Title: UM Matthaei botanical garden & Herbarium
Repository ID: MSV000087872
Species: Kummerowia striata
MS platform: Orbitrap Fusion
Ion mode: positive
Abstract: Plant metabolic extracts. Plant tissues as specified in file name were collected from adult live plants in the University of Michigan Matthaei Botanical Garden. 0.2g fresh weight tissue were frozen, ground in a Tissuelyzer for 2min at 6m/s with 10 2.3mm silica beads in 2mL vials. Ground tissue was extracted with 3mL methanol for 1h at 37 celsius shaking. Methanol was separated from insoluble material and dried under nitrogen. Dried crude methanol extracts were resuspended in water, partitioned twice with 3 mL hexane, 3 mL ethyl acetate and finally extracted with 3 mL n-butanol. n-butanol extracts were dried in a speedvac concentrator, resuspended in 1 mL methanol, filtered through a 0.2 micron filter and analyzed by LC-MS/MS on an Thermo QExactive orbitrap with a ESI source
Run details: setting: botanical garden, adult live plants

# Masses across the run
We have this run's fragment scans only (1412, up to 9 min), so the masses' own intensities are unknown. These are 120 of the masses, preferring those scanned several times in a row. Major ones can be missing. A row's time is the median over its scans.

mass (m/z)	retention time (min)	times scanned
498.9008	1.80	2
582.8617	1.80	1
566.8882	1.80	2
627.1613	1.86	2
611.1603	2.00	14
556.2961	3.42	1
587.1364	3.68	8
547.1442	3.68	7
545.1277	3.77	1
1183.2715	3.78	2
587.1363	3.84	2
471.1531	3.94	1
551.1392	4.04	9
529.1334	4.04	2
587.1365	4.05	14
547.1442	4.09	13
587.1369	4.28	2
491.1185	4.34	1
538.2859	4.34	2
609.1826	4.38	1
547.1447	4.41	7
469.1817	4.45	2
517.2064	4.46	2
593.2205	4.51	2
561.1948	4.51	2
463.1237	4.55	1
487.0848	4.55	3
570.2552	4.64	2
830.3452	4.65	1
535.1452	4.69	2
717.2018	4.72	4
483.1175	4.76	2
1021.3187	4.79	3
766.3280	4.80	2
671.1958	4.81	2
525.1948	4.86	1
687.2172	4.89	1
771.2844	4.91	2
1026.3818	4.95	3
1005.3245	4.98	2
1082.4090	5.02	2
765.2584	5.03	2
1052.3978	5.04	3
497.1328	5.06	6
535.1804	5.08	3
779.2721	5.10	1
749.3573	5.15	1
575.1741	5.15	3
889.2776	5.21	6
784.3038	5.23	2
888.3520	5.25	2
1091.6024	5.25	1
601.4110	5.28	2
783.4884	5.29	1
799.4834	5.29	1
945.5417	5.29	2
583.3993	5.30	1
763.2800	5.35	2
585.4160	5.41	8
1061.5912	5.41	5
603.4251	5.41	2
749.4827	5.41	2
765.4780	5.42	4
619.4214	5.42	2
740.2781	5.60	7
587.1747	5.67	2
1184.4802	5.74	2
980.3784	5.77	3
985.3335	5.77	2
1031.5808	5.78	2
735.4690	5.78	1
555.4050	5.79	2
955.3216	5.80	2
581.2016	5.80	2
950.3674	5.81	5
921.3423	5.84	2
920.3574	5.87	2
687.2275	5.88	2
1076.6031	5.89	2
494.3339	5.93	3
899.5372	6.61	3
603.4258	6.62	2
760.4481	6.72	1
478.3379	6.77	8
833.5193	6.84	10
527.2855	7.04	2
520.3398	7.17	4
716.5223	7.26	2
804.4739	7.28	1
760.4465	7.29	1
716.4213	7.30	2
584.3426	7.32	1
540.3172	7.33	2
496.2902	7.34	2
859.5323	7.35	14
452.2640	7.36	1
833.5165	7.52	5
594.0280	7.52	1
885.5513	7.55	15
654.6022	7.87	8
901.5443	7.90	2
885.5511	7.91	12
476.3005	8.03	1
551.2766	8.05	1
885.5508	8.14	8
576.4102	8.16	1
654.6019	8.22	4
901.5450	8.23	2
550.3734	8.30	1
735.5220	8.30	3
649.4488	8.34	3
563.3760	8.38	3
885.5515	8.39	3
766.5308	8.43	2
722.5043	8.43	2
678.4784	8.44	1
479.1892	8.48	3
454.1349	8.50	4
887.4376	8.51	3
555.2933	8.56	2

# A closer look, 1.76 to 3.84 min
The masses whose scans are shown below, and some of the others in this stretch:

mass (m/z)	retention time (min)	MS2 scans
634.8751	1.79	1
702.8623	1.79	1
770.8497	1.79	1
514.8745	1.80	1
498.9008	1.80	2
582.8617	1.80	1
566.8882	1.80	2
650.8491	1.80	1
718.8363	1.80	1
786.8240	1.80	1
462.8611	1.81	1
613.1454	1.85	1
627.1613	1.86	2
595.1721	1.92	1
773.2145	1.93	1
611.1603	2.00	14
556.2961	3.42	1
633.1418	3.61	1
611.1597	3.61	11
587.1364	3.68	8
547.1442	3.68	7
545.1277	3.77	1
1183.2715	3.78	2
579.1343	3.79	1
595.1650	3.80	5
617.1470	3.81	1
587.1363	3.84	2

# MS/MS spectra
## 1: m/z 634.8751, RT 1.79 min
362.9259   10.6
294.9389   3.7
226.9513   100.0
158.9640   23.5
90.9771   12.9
Reads as salt cluster ion. Confidence 0.80.

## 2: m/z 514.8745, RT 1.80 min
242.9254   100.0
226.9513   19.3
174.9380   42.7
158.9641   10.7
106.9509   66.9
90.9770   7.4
Reads as inorganic or metal-containing ion. Confidence 0.80.

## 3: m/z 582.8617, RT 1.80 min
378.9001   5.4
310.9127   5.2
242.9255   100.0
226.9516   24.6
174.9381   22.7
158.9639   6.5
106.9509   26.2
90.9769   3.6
Reads as inorganic or metal-containing ion. Confidence 0.80.

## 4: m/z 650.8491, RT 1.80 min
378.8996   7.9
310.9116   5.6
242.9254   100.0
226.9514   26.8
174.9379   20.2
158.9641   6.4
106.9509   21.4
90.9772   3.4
Reads as inorganic or metal-containing ion. Confidence 0.80.

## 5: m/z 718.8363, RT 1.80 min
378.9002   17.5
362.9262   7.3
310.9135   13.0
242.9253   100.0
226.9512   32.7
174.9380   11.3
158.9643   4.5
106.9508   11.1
Reads as salt cluster ion (C10H10O20Na10K+). Confidence 0.83.

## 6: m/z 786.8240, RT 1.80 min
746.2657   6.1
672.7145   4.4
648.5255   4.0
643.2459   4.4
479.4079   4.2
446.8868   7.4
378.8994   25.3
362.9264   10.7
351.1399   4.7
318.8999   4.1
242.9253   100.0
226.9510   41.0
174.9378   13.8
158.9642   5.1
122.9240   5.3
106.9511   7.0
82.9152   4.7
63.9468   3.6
Reads as salt cluster ion (C11H7O18F6Na9K+). Confidence 0.91.

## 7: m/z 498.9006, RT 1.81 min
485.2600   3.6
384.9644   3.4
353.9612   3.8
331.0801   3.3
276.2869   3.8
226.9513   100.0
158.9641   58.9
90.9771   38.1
Reads as salt cluster ion. Confidence 0.96.

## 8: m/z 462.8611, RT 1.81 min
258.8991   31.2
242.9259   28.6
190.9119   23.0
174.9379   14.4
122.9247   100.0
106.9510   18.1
Reads as inorganic or metal-containing ion. Confidence 0.80.

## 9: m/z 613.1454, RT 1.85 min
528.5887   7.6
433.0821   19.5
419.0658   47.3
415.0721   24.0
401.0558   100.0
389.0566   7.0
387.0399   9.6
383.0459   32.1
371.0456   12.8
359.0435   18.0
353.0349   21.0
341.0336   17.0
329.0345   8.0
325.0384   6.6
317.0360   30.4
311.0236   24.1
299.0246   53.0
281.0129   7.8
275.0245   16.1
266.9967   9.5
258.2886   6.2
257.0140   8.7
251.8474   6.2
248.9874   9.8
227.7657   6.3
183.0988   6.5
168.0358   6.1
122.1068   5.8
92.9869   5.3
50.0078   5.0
Precursor loses C6H12O6 to 433.0821. Candidate ion formulas, none certain: C24H29N4O13S+ 0.18. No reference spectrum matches.

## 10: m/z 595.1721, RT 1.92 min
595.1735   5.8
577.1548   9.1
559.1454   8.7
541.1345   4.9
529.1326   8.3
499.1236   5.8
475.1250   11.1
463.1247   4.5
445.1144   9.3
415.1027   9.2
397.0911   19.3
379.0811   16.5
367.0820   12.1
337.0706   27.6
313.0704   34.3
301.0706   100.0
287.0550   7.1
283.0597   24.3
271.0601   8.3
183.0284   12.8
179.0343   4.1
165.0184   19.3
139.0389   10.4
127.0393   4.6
No confident formula. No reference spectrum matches.

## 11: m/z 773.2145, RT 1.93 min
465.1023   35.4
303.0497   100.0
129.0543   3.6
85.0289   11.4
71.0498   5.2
Ion C33H41O21+, likely [M+H]+ of C33H40O21; structure open. Confidence 1.00. Class: Flavonoids.
Candidates for C33H40O21 [M+H]+, with the chance of each: CC1OC(OC2C(Oc3c(-c4ccc(O)c(O)c4)oc4cc(OC5OC(CO)C(O)C(O)C5O)cc(O)c4c3=O)OC(CO)C(O)C2O)C(O)C(O)C1O (8%); CC1OC(OCC2OC(Oc3c(-c4ccc(O)cc4)oc4cc(O)c(OC5OC(CO)C(O)C(O)C5O)c(O)c4c3=O)C(O)C(O)C2O)C(O)C(O)C1O (4%); CC1OC(OCC2OC(Oc3cc(O)c4c(=O)c(OC5OC(CO)C(O)C(O)C5O)c(-c5ccc(O)c(O)c5)oc4c3)C(O)C(O)C2O)C(O)C(O)C1O (3%); none of these (85%)
Fragment ions: 71.0498: C4H7O+; 85.0289: C4H5O2+; 303.0497: C15H11O7+; 465.1023: C21H21O12+

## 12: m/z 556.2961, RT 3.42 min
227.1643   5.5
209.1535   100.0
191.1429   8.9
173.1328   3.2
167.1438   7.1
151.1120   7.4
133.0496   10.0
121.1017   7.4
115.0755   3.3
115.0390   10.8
Best ion formula, uncertain: C24H46NO13+. Confidence 0.86.
Fragment ions: 115.0390: C5H7O3+; 121.1017: C9H13+; 133.0496: C5H9O4+; 151.1120: C10H15O+; 167.1438: C11H19O+; 191.1429: C13H19O+; 209.1535: C13H21O2+; 227.1643: C13H23O3+

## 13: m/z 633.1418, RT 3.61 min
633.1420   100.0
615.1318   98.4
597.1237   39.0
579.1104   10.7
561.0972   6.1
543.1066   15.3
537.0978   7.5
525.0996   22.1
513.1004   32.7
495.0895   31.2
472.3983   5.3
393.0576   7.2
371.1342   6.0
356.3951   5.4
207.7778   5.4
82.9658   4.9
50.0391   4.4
[M+Na]+ of C27H30O16; probably Luteolin 6-C-glucoside 8-C-arabinoside, O=c1cc(-c2ccc(O)c(O)c2)oc2c(C3OC(CO)C(O)C(O)C3O)c(O)c(C3OC(CO)C(O)C(O)C3O)c(O)c12 or a near isomer. Confidence 0.90.
Candidates for C27H30O16 [M+Na]+, with the chance of each: Luteolin 6-C-glucoside 8-C-arabinoside, O=c1cc(-c2ccc(O)c(O)c2)oc2c(C3OC(CO)C(O)C(O)C3O)c(O)c(C3OC(CO)C(O)C(O)C3O)c(O)c12 (29%); none of these (71%)
Fragment ions: 371.1342: C17H23O9+; 393.0576: C19H14NaO8+; 495.0895: C23H20NaO11+ (C4H10O5 lost); 513.1004: C23H22NaO12+ (C4H8O4 lost); 525.0996: C24H22NaO12+ (C3H8O4 lost); 615.1318: C27H28NaO15+ (H2O lost); 633.1420: C27H30NaO16+ precursor

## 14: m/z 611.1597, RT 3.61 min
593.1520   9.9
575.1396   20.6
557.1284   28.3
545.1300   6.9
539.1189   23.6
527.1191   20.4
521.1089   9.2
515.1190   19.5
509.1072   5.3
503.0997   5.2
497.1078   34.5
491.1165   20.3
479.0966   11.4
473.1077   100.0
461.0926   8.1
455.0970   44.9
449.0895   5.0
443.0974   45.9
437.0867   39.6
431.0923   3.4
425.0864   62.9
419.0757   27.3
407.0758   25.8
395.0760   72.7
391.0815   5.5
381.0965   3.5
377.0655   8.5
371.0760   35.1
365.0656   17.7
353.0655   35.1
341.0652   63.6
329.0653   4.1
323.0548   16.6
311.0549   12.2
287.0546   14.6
Appears at about the same time as scan 13, and together they fit one molecule, C27H30O16, as [M+Na]+ there and [M+H]+ here. That would make the ion C27H31O16+.
Fragment ions: 287.0546: C15H11O6+; 311.0549: C17H11O6+; 323.0548: C18H11O6+; 329.0653: C17H13O7+; 341.0652: C18H13O7+; 353.0655: C19H13O7+; 371.0760: C19H15O8+; 443.0974: C22H19O10+ (C5H12O6 lost); 449.0895: C24H17O9+; 461.0926: C18H21O14+ (C9H10O2 lost); 473.1077: C23H21O11+ (C4H10O5 lost); 479.0966: C25H19O10+; 491.1165: C23H23O12+ (C4H8O4 lost); 497.1078: C25H21O11+; 509.1072: C26H21O11+; 515.1190: C25H23O12+; 521.1089: C27H21O11+; 527.1191: C26H23O12+; 539.1189: C27H23O12+; 545.1300: C26H25O13+; 557.1284: C27H25O13+ (3 H2O lost); 575.1396: C27H27O14+ (2 H2O lost); 593.1520: C27H29O15+ (H2O lost)

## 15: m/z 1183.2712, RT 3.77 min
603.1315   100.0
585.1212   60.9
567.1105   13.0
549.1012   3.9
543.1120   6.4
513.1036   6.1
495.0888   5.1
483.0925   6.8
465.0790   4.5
Best ion formula, uncertain: C52H56NaO30+. A better scan would help confirm this. Some main peaks are unassigned, so the spectrum may be mixed.

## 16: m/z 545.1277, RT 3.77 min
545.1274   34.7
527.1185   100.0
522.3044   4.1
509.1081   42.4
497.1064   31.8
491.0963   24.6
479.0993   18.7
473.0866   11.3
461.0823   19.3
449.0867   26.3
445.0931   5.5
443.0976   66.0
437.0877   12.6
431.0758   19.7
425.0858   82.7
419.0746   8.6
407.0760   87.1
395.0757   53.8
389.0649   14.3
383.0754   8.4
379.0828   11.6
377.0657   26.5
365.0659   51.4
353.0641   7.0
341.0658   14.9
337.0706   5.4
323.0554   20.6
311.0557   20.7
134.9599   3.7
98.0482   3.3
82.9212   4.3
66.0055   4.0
Best ion formula, uncertain: C26H25O13+. Confidence 0.78.
Fragment ions: 311.0557: C17H11O6+; 323.0554: C18H11O6+; 337.0706: C19H13O6+; 341.0658: C18H13O7+; 353.0641: C19H13O7+ (C7H12O6 lost); 365.0659: C20H13O7+ (C6H12O6 lost); 377.0657: C21H13O7+ (C5H12O6 lost); 379.0828: C21H15O7+ (C5H10O6 lost); 383.0754: C20H15O8+ (C6H10O5 lost); 395.0757: C21H15O8+ (C5H10O5 lost); 407.0760: C22H15O8+ (C4H10O5 lost); 419.0746: C23H15O8+; 425.0858: C22H17O9+ (C4H8O4 lost); 431.0758: C24H15O8+; 437.0877: C23H17O9+ (C3H8O4 lost); 443.0976: C22H19O10+ (C4H6O3 lost); 445.0931: C25H17O8+; 449.0867: C24H17O9+; 473.0866: C26H17O9+; 479.0993: C25H19O10+; 491.0963: C26H19O10+ (3 H2O lost); 497.1064: C25H21O11+ (CH4O2 lost); 509.1081: C26H21O11+ (2 H2O lost); 527.1185: C26H23O12+ (H2O lost); 545.1274: C26H25O13+ precursor

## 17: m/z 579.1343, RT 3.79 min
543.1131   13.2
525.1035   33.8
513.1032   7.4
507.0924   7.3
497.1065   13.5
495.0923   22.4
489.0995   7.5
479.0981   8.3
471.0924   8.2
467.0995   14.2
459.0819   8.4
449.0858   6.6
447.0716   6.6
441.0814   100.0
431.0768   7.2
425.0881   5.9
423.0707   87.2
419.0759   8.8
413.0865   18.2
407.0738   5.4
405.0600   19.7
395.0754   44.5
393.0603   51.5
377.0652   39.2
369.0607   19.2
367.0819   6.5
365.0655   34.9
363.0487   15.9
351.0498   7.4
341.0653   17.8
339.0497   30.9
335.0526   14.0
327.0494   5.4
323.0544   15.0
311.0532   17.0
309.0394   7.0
Ion C26H27O15+, likely [M+H]+ of C26H26O15; structure open. Confidence 0.99. Class: Flavonoids.
Fragment ions: 309.0394: C17H9O6+; 323.0544: C18H11O6+; 327.0494: C17H11O7+; 339.0497: C18H11O7+; 341.0653: C18H13O7+; 351.0498: C19H11O7+; 365.0655: C20H13O7+; 367.0819: C20H15O7+; 369.0607: C19H13O8+; 395.0754: C21H15O8+ (C5H12O7 lost); 413.0865: C21H17O9+ (C5H10O6 lost); 419.0759: C23H15O8+; 425.0881: C22H17O9+ (C4H10O6 lost); 431.0768: C24H15O8+; 441.0814: C22H17O10+ (C4H10O5 lost); 447.0716: C24H15O9+; 449.0858: C24H17O9+; 467.0995: C24H19O10+; 471.0924: C23H19O11+ (C3H8O4 lost); 479.0981: C25H19O10+; 495.0923: C25H19O11+; 497.1065: C25H21O11+; 507.0924: C26H19O11+; 513.1032: C25H21O12+; 525.1035: C26H21O12+ (3 H2O lost); 543.1131: C26H23O13+ (2 H2O lost)

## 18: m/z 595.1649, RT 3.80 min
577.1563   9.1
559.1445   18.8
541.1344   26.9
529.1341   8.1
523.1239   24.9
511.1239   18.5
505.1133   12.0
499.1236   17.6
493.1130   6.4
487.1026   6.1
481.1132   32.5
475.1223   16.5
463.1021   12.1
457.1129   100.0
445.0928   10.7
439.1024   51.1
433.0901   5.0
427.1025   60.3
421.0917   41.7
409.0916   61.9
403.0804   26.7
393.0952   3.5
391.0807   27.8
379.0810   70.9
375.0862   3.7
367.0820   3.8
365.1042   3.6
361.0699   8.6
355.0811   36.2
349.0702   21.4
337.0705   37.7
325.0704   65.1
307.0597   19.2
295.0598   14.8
Neutral formula C27H30O15 ([M+H]+); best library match Vicenin 2, SMILES O=c1cc(-c2ccc(O)cc2)oc2c(C3OC(CO)C(O)C(O)C3O)c(O)c(C3OC(CO)C(O)C(O)C3O)c(O)c12. Belongs to Phenylpropanoids and polyketides > Flavonoids.
Fragment ions: 295.0598: C17H11O5+; 307.0597: C18H11O5+; 325.0704: C18H13O6+; 337.0705: C19H13O6+; 355.0811: C19H15O7+; 365.1042: C21H17O6+; 367.0820: C20H15O7+; 427.1025: C22H19O9+ (C5H12O6 lost); 433.0901: C24H17O8+; 445.0928: C25H17O8+; 457.1129: C23H21O10+ (C4H10O5 lost); 463.1021: C25H19O9+; 481.1132: C25H21O10+; 493.1130: C26H21O10+; 499.1236: C25H23O11+; 505.1133: C27H21O10+; 511.1239: C26H23O11+; 523.1239: C27H23O11+; 541.1344: C27H25O12+ (3 H2O lost); 559.1445: C27H27O13+ (2 H2O lost)

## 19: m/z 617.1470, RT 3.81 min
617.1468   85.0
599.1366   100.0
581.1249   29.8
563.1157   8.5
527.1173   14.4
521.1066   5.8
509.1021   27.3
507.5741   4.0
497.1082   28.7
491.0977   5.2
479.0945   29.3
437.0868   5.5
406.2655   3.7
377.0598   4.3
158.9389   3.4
Likely Vicenin 2, O=c1cc(-c2ccc(O)cc2)oc2c(C3OC(CO)C(O)C(O)C3O)c(O)c(C3OC(CO)C(O)C(O)C3O)c(O)c12 (C27H30O15, [M+Na]+). Confidence 0.83. Class: Flavonoids.
Candidates for C27H30O15 [M+Na]+, with the chance of each: Vicenin 2, O=c1cc(-c2ccc(O)cc2)oc2c(C3OC(CO)C(O)C(O)C3O)c(O)c(C3OC(CO)C(O)C(O)C3O)c(O)c12 (83%); O=c1c(-c2ccc(O)cc2)coc2c(C3OC(CO)C(O)C(O)C3O)c(O)c(C3OC(CO)C(O)C(O)C3O)c(O)c12 (4%); none of these (13%)
Fragment ions: 437.0868: C21H18NaO9+ (C6H12O6 lost); 479.0945: C23H20NaO10+ (C4H10O5 lost); 599.1366: C27H28NaO14+ (H2O lost); 617.1468: C27H30NaO15+ precursor

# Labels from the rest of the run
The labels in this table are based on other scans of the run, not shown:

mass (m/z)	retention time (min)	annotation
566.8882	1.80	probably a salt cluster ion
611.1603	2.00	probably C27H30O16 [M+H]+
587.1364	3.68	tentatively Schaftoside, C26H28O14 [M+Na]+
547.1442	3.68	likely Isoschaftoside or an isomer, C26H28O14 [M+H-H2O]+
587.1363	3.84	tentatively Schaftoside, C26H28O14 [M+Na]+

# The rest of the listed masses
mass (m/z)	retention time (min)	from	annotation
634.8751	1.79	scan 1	probably a salt cluster ion
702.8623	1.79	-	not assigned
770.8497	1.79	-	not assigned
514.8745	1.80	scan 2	probably an inorganic or metal-containing ion
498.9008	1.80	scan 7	probably a salt cluster ion
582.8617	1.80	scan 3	probably an inorganic or metal-containing ion
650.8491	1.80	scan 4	probably an inorganic or metal-containing ion
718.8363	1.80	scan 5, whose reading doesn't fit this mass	not assigned
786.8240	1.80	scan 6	probably a salt cluster ion
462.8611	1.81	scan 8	probably an inorganic or metal-containing ion
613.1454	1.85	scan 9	not assigned
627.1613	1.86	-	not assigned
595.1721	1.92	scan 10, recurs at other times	not assigned (perhaps background, or a peak's tail)
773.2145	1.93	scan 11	probably C33H40O21 [M+H]+
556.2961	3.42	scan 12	tentatively C24H46NO13+
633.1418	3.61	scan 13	likely Luteolin 6-C-glucoside 8-C-arabinoside or an isomer, C27H30O16 [M+Na]+
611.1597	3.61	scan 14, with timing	probably [M+H]+ of the molecule that gives 633.1418 (likely Luteolin 6-C-glucoside 8-C-arabinoside or an isomer)
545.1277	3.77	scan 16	tentatively C26H25O13+
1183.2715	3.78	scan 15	tentatively C52H56NaO30+ (the spectrum may be mixed)
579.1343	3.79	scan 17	probably C26H26O15 [M+H]+
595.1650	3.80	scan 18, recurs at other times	putatively Vicenin 2, C27H30O15 [M+H]+ (perhaps background, or a peak's tail)
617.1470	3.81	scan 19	likely Vicenin 2, C27H30O15 [M+Na]+

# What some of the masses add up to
- At 3.61 min, 2 masses probably come from one molecule, likely Luteolin 6-C-glucoside 8-C-arabinoside or an isomer (C27H30O16): 633.1418 [M+Na]+ and 611.1597 [M+H]+.